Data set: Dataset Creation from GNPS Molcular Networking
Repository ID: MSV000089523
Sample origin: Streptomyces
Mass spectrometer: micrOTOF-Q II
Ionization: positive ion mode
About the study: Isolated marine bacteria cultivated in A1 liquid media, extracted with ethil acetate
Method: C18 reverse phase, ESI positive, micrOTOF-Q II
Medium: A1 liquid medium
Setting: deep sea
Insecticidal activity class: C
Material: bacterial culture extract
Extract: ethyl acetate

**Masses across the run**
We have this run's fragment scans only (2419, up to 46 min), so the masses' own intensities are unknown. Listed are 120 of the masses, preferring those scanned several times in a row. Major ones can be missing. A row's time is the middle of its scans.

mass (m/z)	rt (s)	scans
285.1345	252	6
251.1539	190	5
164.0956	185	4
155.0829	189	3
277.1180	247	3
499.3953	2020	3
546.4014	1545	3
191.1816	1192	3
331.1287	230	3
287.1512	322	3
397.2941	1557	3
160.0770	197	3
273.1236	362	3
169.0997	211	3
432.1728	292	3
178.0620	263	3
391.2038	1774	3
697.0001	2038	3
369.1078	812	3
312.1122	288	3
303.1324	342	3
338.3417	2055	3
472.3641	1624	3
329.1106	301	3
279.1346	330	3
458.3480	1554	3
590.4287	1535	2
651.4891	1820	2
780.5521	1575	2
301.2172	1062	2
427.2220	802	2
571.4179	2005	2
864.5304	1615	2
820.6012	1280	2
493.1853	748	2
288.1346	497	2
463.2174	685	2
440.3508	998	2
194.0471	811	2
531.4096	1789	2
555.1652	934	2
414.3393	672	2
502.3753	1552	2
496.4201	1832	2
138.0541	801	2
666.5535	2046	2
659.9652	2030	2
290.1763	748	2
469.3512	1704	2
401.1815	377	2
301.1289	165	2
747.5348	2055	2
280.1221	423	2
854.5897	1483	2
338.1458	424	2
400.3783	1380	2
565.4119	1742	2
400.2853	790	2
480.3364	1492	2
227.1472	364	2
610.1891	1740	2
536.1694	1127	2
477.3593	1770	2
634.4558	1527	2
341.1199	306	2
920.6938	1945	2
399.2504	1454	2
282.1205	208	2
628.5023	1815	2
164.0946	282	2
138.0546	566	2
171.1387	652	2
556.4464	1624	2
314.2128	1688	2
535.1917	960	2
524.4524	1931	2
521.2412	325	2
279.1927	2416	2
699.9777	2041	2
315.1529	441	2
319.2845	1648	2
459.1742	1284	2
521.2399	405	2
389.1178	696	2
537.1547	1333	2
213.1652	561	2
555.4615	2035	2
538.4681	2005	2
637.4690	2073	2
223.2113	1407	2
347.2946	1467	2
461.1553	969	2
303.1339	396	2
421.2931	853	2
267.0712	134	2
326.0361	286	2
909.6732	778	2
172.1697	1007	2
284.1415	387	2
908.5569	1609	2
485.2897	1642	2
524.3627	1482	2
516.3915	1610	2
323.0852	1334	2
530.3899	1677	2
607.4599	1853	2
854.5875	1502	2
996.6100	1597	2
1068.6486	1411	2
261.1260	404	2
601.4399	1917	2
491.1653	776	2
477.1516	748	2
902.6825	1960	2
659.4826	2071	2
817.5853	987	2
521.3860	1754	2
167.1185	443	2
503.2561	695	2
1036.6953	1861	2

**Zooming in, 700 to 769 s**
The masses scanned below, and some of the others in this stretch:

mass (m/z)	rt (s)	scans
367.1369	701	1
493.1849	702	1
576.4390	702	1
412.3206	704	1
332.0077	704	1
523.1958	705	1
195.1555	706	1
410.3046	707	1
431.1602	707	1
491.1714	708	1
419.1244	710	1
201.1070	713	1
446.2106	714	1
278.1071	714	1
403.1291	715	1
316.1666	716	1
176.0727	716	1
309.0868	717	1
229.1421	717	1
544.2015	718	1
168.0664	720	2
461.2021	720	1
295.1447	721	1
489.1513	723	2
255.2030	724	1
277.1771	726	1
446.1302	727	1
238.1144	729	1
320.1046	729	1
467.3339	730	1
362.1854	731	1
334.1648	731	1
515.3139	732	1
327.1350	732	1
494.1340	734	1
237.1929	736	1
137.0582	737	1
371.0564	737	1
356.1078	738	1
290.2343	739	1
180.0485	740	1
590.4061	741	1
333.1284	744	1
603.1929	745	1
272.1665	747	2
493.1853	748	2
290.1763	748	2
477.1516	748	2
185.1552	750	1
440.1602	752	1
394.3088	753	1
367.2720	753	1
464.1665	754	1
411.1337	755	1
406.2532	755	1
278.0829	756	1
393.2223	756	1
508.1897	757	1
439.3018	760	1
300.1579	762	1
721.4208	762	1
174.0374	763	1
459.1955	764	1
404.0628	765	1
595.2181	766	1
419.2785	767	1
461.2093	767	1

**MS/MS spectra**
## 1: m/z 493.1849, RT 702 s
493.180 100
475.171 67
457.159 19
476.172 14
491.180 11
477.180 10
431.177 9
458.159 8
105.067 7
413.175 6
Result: Mass differences fit H2O to 475.171, 2 H2O to 457.159. Formula candidates: C24H28ClF2N4O3+ 0.09. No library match.

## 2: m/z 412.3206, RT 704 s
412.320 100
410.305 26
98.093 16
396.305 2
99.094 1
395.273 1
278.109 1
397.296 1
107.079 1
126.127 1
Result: Ion formula C27H42NO2+; adduct and structure open.

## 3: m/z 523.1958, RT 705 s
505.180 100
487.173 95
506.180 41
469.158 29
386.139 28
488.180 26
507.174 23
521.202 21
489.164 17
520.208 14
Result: Mass differences fit H2O to 505.180, 2 H2O to 487.173, 3 H2O to 469.158. No confident formula. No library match.

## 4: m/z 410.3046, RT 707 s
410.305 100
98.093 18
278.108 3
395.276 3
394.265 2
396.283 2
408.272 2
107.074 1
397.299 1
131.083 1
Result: Ion formula C27H40NO2+; adduct and structure open. This scan alone may not settle the call.

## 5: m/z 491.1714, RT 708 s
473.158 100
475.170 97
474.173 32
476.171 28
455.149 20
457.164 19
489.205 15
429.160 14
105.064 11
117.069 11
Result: Mass differences fit H2O to 473.158, 2 H2O to 455.149. Small ions: 105.064 C3H9N2O2+. No confident formula. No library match.

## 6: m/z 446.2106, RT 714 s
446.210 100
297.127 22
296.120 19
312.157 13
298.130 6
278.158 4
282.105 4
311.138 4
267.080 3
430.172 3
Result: Formula candidates: C23H32N3O4S+ 0.31. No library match.

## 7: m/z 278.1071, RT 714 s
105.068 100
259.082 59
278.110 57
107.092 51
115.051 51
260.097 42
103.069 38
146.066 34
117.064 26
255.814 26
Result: Mass differences fit H2O to 260.097. Small ions: 117.064 C4H9N2O2+. No confident formula. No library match.

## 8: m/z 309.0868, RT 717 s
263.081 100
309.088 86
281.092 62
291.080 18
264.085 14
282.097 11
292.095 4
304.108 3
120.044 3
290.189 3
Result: Mass differences fit CO to 281.092, CH2O2 to 263.081. Likely Flazin, O=C(O)c1cc2c([nH]c3ccccc32)c(-c2ccc(CO)o2)n1 (C17H12N2O4, [M+H]+). (p = 0.74).
Ranked candidates for C17H12N2O4 [M+H]+:
- Flazin, O=C(O)c1cc2c([nH]c3ccccc32)c(-c2ccc(CO)o2)n1: 74%
- other: 26%

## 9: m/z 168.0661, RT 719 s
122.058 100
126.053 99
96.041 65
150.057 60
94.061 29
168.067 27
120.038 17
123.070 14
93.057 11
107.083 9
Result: Peaks explained: 126.053 C6H8NO2+, 122.058 C7H8NO+. Best ion formula, uncertain: C8H10NO3+. (p = 0.53)

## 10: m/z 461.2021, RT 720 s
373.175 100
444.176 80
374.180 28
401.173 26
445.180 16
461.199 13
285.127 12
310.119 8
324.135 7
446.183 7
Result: Mass differences fit NH3 to 444.176. Formula candidates: C22H29N4O7+ 0.56; C26H29N4O2S+ 0.33; C25H30N2NaO5+ 0.08. Under C22H29N4O7+: fragments: 444.176 C22H26N3O7+, 373.175 C20H25N2O5+. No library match.

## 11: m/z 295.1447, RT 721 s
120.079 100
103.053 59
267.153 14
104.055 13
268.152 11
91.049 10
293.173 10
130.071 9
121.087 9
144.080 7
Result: Best ion formula, uncertain: C18H19N2O2+. (p = 0.63).
Ranked candidates for C18H20N2O3 [M+H-H2O]+:
- Phe-Phe, NC(Cc1ccccc1)C(=O)NC(Cc1ccccc1)C(=O)O: 11%
- other: 89%

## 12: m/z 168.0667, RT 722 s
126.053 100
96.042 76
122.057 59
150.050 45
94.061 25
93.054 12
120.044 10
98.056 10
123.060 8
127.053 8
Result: Best ion formula, uncertain: C8H10NO3+. Much of the strong signal is not assigned to this ion.

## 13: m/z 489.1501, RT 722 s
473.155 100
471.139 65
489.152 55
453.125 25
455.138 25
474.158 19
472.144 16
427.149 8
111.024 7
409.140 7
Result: Mass differences fit H2O to 471.139, 2 H2O to 453.125. Formula candidates: C23H25N2O10+ 0.54. The first would be C23H24N2O10 as [M+H]+. Under C23H25N2O10+: assigned product ions: 471.139 C23H23N2O9+, 453.125 C23H21N2O8+, 427.149 C22H23N2O7+, 409.140 C22H21N2O6+. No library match.

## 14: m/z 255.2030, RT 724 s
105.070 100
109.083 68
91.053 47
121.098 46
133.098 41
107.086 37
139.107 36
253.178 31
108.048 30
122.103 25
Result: No confident formula. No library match.

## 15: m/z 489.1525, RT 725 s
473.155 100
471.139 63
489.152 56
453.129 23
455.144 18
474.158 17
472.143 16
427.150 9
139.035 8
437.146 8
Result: Mass differences fit H2O to 471.139, 2 H2O to 453.129. Formula candidates: C24H29N2O5S2+ 0.45. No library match.

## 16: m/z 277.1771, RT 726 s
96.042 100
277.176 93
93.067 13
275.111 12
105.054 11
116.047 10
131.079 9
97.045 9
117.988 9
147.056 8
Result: Formula candidates: C12H25N2O5+ 0.11. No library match.

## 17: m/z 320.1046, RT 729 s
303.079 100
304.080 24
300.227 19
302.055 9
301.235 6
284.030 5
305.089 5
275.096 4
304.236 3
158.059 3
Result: Mass differences fit NH3 to 303.079. Formula candidates: C18H14N3O3+ 0.32; C13H17F3N3OS+ 0.23. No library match.

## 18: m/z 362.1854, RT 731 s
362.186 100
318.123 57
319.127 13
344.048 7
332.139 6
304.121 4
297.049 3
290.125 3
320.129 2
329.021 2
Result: Best ion formula, uncertain: C22H24N3O2+. (p = 0.57).
Ranked candidates for C22H23N3O2 [M+H]+:
- CCN(CC)c1ccc2c(C)c(-c3nc4ccccc4n3C)c(=O)oc2c1: 6%
- CCN(CC)c1ccc2cc(-c3nc4cc(C)ccc4n3C)c(=O)oc2c1: 5%
- other: 89%

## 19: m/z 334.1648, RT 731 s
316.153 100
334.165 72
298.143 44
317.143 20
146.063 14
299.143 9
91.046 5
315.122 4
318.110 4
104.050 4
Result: Mass differences fit H2O to 316.153, 2 H2O to 298.143. Fragments: 316.153 C18H22NO4+, 298.143 C18H20NO3+. Likely formula C18H23NO5 ([M+H]+, ion C18H24NO5+). (p = 0.82)

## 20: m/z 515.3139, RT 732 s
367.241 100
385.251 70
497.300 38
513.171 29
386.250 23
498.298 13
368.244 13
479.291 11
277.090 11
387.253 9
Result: Mass differences fit H2O to 497.300, 2 H2O to 479.291. Formula candidates: C29H43N2O6+ 0.63; C26H47N2O6S+ 0.18. The first would be C29H42N2O6 as [M+H]+. Under C29H43N2O6+: peaks explained: 497.300 C29H41N2O5+, 479.291 C29H39N2O4+, 367.241 C28H31+. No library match.

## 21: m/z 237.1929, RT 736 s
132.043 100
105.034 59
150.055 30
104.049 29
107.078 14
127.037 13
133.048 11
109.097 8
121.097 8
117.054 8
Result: No confident formula. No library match.

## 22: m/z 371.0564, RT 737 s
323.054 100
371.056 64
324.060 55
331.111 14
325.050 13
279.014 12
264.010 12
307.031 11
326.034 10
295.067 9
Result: Mass differences fit CH2O2 to 325.050, CH4S to 323.054. Formula candidates: C14H15N2O8S+ 0.24. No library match.

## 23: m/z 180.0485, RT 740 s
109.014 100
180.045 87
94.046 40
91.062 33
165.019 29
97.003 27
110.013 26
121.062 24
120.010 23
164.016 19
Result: No confident formula. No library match.

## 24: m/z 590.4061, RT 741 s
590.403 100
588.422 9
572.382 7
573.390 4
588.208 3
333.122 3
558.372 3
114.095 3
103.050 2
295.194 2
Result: Mass differences fit CH4O to 558.372. No confident formula. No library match.

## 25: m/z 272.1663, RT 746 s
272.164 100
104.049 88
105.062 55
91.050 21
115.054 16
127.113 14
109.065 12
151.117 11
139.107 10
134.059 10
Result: Formula candidates: C14H26NO2S+ 0.11. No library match.

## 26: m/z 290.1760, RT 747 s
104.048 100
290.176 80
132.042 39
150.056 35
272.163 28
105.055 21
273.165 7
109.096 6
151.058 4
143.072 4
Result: The ion is best explained as C17H24NO3+.

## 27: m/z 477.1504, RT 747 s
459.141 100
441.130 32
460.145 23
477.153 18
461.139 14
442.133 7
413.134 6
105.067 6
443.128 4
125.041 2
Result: Mass differences fit H2O to 459.141, 2 H2O to 441.130. Best ion formula, uncertain: C25H26NaO8+. (p = 0.51)

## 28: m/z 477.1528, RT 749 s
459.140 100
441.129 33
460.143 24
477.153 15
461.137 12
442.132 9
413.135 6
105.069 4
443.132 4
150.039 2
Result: Mass differences fit H2O to 459.140, 2 H2O to 441.129. Peaks explained: 459.140 C25H24NaO7+, 413.135 C24H22NaO5+. Best ion formula, uncertain: C25H26NaO8+. (p = 0.51)

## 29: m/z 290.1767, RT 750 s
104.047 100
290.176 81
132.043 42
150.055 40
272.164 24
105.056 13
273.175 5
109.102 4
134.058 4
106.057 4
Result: Mass differences fit H2O to 272.164. Formula candidates: C17H24NO3+ 0.89. The first would be C17H23NO3 as [M+H]+. Under C17H24NO3+: peaks explained: 272.164 C17H22NO2+, 150.055 C8H8NO2+, 132.043 C8H6NO+, 104.047 C7H6N+. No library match. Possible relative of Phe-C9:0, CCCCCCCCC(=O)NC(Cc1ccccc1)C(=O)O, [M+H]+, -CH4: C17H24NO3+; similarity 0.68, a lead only.

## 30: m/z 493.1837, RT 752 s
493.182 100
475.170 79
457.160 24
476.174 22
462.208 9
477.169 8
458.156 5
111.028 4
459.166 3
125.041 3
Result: Mass differences fit H2O to 475.170, 2 H2O to 457.160. No confident formula. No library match.

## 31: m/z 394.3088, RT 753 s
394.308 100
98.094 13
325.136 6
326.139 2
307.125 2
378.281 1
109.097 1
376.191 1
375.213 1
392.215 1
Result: Best ion formula, uncertain: C27H40NO+. This scan alone may not settle the call.

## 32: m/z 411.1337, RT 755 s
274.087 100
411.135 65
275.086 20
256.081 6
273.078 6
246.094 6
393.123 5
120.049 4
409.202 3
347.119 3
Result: Formula C15H16F2N8O4 ([M+H]+), rings plus double bonds: 11. No structure assigned.

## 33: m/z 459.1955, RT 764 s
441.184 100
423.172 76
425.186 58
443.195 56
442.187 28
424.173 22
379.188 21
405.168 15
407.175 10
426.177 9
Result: Mass differences fit H2O to 441.184, 2 H2O to 423.172. Formula candidates: C27H27N2O5+ 0.09. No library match.

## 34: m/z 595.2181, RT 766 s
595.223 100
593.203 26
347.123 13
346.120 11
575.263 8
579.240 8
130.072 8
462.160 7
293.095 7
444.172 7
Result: Formula candidates: C32H35O11+ 0.19. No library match.

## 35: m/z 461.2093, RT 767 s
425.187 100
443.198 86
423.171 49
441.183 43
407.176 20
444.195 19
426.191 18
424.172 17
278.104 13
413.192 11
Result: Mass differences fit H2O to 443.198, 2 H2O to 425.187, 3 H2O to 407.176. Formula candidates: C27H29N2O5+ 0.16. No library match.

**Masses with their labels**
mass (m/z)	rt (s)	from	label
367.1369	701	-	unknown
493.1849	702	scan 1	unknown
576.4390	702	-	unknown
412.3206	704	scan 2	probably C27H42NO2+
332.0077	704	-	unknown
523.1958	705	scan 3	unknown
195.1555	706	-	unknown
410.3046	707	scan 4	probably C27H40NO2+
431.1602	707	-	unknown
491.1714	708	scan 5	unknown
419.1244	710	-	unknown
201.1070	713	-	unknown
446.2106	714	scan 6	unknown
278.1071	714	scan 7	unknown
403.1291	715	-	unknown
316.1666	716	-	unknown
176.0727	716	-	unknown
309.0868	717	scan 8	likely Flazin, C17H12N2O4 [M+H]+
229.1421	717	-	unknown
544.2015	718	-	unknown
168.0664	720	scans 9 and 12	tentatively C8H10NO3+
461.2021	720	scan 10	unknown
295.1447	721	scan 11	tentatively C18H19N2O2+
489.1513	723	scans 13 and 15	unknown
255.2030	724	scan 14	unknown
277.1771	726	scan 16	unknown
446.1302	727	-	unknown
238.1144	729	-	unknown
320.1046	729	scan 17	unknown
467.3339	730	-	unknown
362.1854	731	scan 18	tentatively C22H24N3O2+
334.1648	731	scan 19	probably C18H23NO5 [M+H]+
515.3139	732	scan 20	unknown
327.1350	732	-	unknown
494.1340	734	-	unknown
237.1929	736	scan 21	unknown
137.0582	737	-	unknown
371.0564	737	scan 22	unknown
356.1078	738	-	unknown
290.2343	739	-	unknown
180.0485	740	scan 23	unknown
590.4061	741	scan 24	unknown
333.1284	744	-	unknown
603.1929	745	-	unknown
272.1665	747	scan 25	unknown
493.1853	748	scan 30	unknown
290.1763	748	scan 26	C17H24NO3+
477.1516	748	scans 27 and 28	tentatively C25H26NaO8+
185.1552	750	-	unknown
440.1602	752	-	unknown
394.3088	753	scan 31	tentatively C27H40NO+
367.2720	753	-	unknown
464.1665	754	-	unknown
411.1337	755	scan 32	probably C15H16F2N8O4 [M+H]+
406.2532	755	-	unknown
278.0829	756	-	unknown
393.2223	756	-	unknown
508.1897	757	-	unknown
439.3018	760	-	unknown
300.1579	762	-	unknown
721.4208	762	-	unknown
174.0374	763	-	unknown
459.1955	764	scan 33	unknown
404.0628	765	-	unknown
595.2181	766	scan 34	unknown
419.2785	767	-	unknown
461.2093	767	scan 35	unknown